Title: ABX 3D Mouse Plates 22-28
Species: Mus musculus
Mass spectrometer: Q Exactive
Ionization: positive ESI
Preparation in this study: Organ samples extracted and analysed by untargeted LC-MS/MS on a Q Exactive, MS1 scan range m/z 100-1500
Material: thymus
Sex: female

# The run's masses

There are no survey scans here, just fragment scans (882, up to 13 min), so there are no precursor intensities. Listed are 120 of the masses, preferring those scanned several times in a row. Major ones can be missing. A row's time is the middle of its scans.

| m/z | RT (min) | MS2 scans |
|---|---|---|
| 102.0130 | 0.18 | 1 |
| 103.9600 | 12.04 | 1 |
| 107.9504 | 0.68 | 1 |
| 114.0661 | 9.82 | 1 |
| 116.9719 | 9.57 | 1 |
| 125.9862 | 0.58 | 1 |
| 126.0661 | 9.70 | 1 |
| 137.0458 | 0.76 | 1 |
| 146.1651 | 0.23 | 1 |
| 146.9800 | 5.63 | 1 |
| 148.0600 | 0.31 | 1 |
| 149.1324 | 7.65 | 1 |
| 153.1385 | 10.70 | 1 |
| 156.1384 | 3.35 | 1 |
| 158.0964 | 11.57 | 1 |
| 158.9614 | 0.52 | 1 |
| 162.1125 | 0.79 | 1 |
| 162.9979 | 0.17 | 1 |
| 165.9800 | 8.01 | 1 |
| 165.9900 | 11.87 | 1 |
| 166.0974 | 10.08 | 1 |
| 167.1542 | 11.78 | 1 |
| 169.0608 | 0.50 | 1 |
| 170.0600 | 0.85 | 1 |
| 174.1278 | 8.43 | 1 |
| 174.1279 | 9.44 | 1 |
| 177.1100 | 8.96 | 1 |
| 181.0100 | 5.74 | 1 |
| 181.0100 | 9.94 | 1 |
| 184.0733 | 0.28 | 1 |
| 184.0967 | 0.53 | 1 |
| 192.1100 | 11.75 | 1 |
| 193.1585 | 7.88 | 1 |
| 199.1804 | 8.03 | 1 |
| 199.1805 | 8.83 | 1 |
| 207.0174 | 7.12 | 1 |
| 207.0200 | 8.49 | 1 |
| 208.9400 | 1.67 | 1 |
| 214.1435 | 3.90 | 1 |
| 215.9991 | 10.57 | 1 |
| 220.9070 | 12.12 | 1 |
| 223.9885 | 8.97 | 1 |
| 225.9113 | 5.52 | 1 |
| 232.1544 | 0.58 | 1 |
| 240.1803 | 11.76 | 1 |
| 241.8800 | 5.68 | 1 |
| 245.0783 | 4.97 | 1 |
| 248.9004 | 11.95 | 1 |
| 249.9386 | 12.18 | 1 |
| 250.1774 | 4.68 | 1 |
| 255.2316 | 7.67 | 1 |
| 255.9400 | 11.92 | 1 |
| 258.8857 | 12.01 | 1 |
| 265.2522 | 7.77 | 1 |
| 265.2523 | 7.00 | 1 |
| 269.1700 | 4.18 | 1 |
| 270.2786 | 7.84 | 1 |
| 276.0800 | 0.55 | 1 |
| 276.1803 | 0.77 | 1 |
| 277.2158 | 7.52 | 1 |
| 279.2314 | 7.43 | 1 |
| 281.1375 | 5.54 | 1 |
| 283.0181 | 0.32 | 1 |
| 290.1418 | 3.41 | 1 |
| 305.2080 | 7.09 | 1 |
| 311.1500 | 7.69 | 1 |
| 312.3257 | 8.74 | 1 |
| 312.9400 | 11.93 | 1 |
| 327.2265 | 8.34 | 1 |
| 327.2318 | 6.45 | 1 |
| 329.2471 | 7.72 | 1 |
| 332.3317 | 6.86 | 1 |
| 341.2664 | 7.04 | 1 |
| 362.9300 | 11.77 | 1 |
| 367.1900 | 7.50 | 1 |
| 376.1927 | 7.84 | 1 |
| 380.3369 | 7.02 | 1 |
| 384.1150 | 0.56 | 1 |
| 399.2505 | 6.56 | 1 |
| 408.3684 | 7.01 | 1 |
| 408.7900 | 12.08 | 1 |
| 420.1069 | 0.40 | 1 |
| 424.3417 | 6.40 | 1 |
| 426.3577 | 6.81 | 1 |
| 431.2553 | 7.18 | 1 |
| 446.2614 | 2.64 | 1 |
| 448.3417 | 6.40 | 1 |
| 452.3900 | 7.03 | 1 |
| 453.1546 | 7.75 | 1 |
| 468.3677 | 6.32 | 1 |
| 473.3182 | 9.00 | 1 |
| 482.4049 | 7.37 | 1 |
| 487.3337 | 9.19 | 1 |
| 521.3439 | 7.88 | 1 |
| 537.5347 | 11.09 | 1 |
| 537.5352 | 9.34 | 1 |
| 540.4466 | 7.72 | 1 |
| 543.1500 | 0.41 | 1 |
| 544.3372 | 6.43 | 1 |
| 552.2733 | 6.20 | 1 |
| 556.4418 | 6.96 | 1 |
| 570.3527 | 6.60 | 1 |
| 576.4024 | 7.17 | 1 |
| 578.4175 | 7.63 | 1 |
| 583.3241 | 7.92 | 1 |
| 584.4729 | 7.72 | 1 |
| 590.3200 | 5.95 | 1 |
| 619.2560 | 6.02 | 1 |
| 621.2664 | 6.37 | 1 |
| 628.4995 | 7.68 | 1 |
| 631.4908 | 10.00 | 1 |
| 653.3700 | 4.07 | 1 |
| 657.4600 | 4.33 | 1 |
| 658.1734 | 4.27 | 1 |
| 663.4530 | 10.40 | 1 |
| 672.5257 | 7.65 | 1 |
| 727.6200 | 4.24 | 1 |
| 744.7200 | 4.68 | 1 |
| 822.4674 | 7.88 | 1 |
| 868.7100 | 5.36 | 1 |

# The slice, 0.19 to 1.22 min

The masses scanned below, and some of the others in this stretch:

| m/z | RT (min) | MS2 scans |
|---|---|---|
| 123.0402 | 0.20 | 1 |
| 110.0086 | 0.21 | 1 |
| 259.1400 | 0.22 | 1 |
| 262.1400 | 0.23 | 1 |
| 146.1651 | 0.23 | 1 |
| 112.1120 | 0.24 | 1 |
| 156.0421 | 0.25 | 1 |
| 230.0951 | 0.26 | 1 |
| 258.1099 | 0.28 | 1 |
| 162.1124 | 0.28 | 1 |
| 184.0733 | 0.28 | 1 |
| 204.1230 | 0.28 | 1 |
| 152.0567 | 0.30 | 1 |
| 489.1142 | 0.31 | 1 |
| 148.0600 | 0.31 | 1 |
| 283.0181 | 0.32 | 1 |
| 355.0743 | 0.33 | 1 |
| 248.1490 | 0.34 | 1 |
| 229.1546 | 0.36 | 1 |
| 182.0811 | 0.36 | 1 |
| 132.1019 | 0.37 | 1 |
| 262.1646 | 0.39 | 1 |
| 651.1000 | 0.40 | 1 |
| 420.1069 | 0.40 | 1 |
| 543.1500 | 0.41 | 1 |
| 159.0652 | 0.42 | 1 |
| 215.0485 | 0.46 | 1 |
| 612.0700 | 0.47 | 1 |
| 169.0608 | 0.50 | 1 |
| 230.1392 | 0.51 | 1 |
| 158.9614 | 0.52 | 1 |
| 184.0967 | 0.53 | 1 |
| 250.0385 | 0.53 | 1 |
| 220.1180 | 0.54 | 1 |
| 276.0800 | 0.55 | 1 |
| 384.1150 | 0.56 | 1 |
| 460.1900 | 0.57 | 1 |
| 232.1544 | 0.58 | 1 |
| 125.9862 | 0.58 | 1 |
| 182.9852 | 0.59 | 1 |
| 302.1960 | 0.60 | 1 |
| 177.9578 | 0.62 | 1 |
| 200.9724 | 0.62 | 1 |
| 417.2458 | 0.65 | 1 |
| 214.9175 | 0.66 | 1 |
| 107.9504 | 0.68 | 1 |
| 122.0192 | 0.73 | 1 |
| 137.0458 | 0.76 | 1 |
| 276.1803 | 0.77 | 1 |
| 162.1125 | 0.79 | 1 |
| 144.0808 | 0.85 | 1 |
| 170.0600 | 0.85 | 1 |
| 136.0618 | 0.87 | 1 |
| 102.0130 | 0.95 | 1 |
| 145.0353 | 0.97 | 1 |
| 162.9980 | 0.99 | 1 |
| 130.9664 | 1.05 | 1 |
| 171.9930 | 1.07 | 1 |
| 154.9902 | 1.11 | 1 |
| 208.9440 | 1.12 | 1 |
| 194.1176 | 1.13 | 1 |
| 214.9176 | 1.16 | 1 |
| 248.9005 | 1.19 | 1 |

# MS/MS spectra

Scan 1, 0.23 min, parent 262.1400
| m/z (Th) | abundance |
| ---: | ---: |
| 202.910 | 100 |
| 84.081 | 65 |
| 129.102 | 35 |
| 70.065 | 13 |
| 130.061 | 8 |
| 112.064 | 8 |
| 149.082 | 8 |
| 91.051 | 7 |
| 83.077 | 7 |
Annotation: Best ion formula, uncertain: C10H20N3O5+. A better scan would help confirm this.
Annotated peaks:
m/z 70.065 C4H8N+
m/z 84.081 C5H10N+
m/z 91.051 C2H7N2O2+
m/z 129.102 C6H13N2O+
m/z 130.061 C4H8N3O2+

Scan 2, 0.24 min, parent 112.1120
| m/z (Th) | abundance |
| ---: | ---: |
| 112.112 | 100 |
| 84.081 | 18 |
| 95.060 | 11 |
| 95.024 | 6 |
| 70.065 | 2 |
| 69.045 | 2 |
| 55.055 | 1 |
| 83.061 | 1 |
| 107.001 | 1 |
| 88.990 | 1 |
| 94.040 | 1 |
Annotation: The ion is C7H14N+. May be an in-source fragment.
Annotated peaks:
m/z 55.055 C4H7+ loss of C3H7N
m/z 70.065 C4H8N+ loss of C3H6
m/z 84.081 C5H10N+ loss of C2H4
m/z 112.112 precursor

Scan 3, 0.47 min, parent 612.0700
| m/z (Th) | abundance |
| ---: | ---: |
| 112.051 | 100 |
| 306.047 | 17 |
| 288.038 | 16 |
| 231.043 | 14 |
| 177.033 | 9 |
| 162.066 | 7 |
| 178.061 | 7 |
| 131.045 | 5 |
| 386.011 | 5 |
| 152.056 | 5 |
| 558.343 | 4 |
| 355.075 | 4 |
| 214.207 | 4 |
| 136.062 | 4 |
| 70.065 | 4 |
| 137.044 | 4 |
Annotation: By mass alone: 112.051 C4H6N3O+. Tentative formulas, best first: C16H25N5NaO15P2+, score 0.15.

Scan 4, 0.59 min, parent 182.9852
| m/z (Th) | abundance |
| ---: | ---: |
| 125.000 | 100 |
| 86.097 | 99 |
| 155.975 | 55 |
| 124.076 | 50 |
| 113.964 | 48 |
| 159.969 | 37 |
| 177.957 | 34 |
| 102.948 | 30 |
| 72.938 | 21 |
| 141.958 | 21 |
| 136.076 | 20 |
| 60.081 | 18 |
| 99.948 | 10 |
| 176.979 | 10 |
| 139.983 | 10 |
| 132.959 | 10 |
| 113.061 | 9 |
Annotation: Reads as inorganic or metal-containing ion.

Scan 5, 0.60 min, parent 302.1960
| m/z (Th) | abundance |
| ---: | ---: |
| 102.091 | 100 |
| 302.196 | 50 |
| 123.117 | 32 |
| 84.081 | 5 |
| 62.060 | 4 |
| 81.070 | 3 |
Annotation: Tentatively CC1(C)CC(OC(=O)CCC(=O)O)CC(C)(C)N1CCO (C15H27NO5, [M+H]+).
Annotated peaks:
m/z 84.081 C5H10N+
m/z 102.091 C5H12NO+
m/z 123.117 C9H15+
m/z 302.196 precursor
Structure candidates for C15H27NO5 [M+H]+, most likely first:
CC1(C)CC(OC(=O)CCC(=O)O)CC(C)(C)N1CCO (0.65)
CC1(C)CC(O)CC(C)(C)N1CCOC(=O)CCC(=O)O (0.05)
CCON1C(C)(C)CC(OC(=O)CCC(=O)O)CC1(C)C (0.04)
CC(O)N1C(C)(C)CC(OC(=O)CCC(=O)O)CC1(C)C (0.03)
something else (0.23)

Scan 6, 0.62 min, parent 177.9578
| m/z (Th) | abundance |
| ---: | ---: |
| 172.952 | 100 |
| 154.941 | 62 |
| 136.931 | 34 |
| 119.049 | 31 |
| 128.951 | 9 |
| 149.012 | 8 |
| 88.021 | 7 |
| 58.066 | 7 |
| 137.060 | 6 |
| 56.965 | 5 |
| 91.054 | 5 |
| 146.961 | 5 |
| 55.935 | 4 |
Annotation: Reads as inorganic or metal-containing ion.

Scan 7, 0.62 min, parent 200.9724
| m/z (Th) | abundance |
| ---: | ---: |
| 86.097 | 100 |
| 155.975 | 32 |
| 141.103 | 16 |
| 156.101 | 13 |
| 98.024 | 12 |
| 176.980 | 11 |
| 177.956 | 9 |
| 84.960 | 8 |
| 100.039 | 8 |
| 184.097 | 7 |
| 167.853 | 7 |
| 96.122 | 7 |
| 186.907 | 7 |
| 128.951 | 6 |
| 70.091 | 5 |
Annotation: Reads as inorganic or metal-containing ion. A better scan would help confirm this.

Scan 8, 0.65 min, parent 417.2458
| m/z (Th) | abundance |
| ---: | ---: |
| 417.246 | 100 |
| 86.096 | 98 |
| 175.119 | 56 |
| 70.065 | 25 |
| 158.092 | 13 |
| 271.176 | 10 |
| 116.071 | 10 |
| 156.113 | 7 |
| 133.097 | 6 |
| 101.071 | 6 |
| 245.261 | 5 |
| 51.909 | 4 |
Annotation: Likely formula C17H32N6O6 ([M+H]+, ion C17H33N6O6+).
Annotated peaks:
m/z 70.065 C4H8N+
m/z 86.096 C5H12N+
m/z 101.071 C4H9N2O+
m/z 116.071 C5H10NO2+
m/z 133.097 C5H13N2O2+
m/z 156.113 C7H14N3O+
m/z 158.092 C6H12N3O2+
m/z 175.119 C6H15N4O2+
m/z 271.176 C12H23N4O3+
m/z 417.246 precursor
Structure candidates for C17H32N6O6 [M+H]+, most likely first:
glutamylleucylarginine, CC(C)CC(NC(=O)C(N)CCC(=O)O)C(=O)NC(CCCN=C(N)N)C(=O)O (0.09)
CC(C)CC(NC(=O)CCC(N)C(=O)O)C(=O)NC(CCCN=C(N)N)C(=O)O (0.06)
leucylglutamylarginine, CC(C)CC(N)C(=O)NC(CCC(=O)O)C(=O)NC(CCCN=C(N)N)C(=O)O (0.04)
something else (0.81)

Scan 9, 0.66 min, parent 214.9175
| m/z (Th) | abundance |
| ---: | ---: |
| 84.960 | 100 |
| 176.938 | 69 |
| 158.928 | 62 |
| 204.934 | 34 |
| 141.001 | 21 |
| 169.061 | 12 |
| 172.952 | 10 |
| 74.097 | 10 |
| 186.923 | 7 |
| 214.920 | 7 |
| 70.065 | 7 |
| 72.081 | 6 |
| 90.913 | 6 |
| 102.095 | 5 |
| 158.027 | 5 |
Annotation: Reads as inorganic or metal-containing ion.

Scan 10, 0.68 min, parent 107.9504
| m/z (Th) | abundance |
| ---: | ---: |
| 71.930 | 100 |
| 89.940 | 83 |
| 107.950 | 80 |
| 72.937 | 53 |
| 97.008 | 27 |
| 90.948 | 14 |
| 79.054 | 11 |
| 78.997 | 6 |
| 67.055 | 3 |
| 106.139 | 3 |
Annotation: Reads as inorganic or metal-containing ion.

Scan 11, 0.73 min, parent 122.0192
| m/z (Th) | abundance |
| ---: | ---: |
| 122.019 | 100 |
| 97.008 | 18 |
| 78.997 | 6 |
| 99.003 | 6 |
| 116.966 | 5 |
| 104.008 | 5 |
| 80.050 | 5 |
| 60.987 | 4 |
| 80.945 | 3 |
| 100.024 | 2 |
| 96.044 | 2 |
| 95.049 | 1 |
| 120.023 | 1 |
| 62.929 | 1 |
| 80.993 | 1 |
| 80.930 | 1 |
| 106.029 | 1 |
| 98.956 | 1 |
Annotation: Neutral losses: H2O to 104.008.

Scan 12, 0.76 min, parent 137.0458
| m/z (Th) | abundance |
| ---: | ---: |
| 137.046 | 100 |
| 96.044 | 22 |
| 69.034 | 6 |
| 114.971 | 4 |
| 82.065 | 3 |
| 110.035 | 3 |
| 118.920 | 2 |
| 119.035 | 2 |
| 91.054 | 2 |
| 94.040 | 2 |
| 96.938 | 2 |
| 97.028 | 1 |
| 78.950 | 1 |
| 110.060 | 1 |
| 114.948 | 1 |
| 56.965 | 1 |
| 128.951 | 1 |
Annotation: Likely formula C5H4N4O ([M+H]+, ion C5H5N4O+).

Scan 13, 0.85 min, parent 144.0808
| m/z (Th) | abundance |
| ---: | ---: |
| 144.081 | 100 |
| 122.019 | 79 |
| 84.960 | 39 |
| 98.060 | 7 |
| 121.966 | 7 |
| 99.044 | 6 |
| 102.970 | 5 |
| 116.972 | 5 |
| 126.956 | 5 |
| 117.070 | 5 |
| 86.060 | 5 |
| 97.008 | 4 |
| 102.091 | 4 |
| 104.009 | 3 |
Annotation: Best ion formula, uncertain: C10H10N+. May be an in-source fragment.

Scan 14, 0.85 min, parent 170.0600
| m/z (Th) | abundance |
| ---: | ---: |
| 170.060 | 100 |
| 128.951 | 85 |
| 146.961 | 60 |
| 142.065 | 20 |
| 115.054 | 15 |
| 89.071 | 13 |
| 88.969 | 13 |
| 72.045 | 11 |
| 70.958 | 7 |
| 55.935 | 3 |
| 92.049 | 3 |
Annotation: The ion is C11H8NO+.

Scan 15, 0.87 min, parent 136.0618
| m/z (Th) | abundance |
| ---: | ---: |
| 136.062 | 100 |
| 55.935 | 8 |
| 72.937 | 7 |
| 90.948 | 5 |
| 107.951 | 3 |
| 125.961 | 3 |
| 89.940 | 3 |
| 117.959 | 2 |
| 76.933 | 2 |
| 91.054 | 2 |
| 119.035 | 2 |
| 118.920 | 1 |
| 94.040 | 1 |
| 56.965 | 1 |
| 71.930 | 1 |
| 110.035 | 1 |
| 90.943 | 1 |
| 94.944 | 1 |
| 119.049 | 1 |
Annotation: Reads as inorganic or metal-containing ion.

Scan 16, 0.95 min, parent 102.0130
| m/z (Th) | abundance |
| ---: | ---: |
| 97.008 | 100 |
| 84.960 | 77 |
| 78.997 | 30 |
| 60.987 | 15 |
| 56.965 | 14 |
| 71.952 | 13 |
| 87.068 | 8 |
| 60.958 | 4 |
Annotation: Reads as inorganic or metal-containing ion.

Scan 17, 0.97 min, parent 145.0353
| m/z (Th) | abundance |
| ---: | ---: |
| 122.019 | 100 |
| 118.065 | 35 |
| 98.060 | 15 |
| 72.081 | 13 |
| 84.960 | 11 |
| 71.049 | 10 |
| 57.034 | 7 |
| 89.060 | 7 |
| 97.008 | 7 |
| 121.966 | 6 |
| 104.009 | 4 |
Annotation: No annotation.

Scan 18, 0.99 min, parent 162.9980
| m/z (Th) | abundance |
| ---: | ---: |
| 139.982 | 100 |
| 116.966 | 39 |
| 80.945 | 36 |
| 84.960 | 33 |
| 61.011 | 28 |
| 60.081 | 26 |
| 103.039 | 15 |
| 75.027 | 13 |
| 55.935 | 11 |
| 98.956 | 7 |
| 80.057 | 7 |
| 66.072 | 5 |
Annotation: Reads as inorganic or metal-containing ion.

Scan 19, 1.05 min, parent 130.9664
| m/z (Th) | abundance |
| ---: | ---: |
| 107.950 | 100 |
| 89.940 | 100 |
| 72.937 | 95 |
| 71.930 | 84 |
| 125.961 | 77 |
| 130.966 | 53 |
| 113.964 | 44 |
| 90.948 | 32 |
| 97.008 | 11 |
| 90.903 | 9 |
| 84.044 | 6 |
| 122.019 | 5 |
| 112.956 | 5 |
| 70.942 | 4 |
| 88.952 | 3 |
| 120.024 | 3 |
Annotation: Probably not a sample metabolite as such: iron adduct ion, FeC2H5NO2+.

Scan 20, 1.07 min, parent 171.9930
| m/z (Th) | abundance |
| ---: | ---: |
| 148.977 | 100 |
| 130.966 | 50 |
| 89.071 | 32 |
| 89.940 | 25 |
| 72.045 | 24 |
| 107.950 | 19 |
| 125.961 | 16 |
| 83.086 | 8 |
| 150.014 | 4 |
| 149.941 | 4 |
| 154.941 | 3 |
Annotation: Reads as inorganic or metal-containing ion.

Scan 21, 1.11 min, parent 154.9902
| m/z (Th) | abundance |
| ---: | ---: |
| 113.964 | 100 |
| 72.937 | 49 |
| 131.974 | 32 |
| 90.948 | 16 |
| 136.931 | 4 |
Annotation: Reads as inorganic or metal-containing ion.

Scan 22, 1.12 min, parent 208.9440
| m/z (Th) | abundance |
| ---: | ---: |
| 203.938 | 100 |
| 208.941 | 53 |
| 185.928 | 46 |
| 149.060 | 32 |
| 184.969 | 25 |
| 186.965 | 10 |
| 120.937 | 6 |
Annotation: Reads as inorganic or metal-containing ion.

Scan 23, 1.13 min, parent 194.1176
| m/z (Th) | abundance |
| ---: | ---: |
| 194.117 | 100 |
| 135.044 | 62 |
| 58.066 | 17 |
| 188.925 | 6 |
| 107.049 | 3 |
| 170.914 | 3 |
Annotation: Tentatively (4-carboxyphenyl)methyl-trimethylazanium, C[N+](C)(C)Cc1ccc(C(=O)O)cc1 (C11H16NO2, [M]+).
Annotated peaks:
m/z 58.066 C3H8N+
m/z 107.049 C7H7O+ loss of C4H9NO
m/z 135.044 C8H7O2+ loss of C3H9N
m/z 194.117 precursor
Structure candidates for C11H16NO2 [M]+, most likely first:
(4-carboxyphenyl)methyl-trimethylazanium, C[N+](C)(C)Cc1ccc(C(=O)O)cc1 (0.57)
(3-carboxyphenyl)methyl-trimethylazanium, C[N+](C)(C)Cc1cccc(C(=O)O)c1 (0.06)
something else (0.37)

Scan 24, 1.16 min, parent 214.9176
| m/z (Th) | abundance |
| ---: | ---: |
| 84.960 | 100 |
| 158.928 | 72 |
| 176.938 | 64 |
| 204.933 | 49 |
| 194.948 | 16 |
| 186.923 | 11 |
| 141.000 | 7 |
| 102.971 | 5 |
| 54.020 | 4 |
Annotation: Reads as inorganic or metal-containing ion.

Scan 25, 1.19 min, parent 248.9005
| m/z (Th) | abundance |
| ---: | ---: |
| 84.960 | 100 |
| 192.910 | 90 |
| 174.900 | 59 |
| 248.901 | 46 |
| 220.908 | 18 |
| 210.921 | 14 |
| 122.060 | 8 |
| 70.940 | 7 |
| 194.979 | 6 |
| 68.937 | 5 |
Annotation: Reads as inorganic or metal-containing ion.

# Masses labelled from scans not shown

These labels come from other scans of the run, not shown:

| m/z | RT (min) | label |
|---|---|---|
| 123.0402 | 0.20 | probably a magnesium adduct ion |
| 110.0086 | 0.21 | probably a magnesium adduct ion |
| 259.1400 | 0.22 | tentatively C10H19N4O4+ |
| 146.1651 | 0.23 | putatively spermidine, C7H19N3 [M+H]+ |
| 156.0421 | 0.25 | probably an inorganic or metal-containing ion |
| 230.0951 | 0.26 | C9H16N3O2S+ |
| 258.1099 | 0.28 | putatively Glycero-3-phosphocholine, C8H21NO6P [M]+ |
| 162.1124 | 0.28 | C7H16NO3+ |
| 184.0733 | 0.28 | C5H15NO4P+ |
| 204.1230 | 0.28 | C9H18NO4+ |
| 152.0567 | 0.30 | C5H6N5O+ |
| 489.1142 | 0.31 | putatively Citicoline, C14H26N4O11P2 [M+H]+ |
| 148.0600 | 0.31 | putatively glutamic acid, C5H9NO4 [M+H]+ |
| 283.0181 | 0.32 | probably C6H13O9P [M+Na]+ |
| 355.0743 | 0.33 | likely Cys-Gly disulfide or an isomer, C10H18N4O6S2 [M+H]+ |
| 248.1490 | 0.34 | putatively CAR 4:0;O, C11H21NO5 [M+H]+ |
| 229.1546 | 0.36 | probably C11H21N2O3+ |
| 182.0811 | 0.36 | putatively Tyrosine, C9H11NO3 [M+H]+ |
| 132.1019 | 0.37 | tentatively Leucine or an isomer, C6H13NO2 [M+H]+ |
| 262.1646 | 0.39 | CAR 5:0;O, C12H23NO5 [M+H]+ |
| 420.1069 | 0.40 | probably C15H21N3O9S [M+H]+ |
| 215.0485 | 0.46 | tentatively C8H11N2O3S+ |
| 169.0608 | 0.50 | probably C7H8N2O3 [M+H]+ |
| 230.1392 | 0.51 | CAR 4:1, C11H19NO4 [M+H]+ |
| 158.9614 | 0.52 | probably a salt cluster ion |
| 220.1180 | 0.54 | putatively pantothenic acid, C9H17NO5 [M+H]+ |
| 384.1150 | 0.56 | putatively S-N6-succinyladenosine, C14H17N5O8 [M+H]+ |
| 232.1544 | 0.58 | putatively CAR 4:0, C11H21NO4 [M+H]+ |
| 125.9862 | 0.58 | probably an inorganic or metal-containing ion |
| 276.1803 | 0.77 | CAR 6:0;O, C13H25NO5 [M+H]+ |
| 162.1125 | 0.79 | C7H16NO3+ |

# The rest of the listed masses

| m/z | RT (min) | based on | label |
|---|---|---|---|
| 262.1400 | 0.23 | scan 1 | tentatively C10H20N3O5+ |
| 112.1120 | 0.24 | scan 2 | C7H14N+ |
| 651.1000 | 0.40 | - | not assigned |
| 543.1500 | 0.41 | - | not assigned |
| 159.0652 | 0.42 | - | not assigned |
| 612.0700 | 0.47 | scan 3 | not assigned |
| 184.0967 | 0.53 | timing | probably [M+H-2H2O]+ of the molecule that gives 220.1180 (putatively pantothenic acid) |
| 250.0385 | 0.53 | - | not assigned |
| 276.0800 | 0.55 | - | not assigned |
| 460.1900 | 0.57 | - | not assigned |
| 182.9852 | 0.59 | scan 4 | probably an inorganic or metal-containing ion |
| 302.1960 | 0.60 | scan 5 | tentatively CC1(C)CC(OC(=O)CCC(=O)O)CC(C)(C)N1CCO, C15H27NO5 [M+H]+, usually a lab contaminant |
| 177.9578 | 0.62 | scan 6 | probably an inorganic or metal-containing ion |
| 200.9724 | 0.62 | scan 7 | probably an inorganic or metal-containing ion |
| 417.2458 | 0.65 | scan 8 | probably C17H32N6O6 [M+H]+ |
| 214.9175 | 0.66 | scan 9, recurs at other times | probably an inorganic or metal-containing ion (perhaps background, or a peak's tail) |
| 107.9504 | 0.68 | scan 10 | probably an inorganic or metal-containing ion |
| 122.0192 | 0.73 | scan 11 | not assigned |
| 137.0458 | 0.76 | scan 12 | probably C5H4N4O [M+H]+ |
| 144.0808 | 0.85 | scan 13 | tentatively C10H10N+ |
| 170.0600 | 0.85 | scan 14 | probably C11H8NO+ |
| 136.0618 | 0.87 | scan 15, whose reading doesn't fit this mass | not assigned |
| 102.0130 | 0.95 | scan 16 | probably an inorganic or metal-containing ion |
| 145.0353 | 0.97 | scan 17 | not assigned |
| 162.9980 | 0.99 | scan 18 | probably an inorganic or metal-containing ion |
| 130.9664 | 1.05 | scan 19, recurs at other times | probably an iron adduct ion (perhaps background, or a peak's tail) |
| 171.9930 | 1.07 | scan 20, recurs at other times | probably an inorganic or metal-containing ion (perhaps background, or a peak's tail) |
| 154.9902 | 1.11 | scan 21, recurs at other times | probably an inorganic or metal-containing ion (perhaps background, or a peak's tail) |
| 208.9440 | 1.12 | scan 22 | probably an inorganic or metal-containing ion |
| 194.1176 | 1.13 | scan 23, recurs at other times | tentatively (4-carboxyphenyl)methyl-trimethylazanium, C11H16NO2 [M]+, usually a lab contaminant (perhaps background, or a peak's tail) |
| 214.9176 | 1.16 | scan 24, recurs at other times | probably an inorganic or metal-containing ion (perhaps background, or a peak's tail) |
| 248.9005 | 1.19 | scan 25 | probably an inorganic or metal-containing ion |

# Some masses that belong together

- At 0.54 min, 2 masses probably come from one molecule, putatively pantothenic acid (C9H17NO5): 220.1180 [M+H]+ and 184.0967 [M+H-2H2O]+.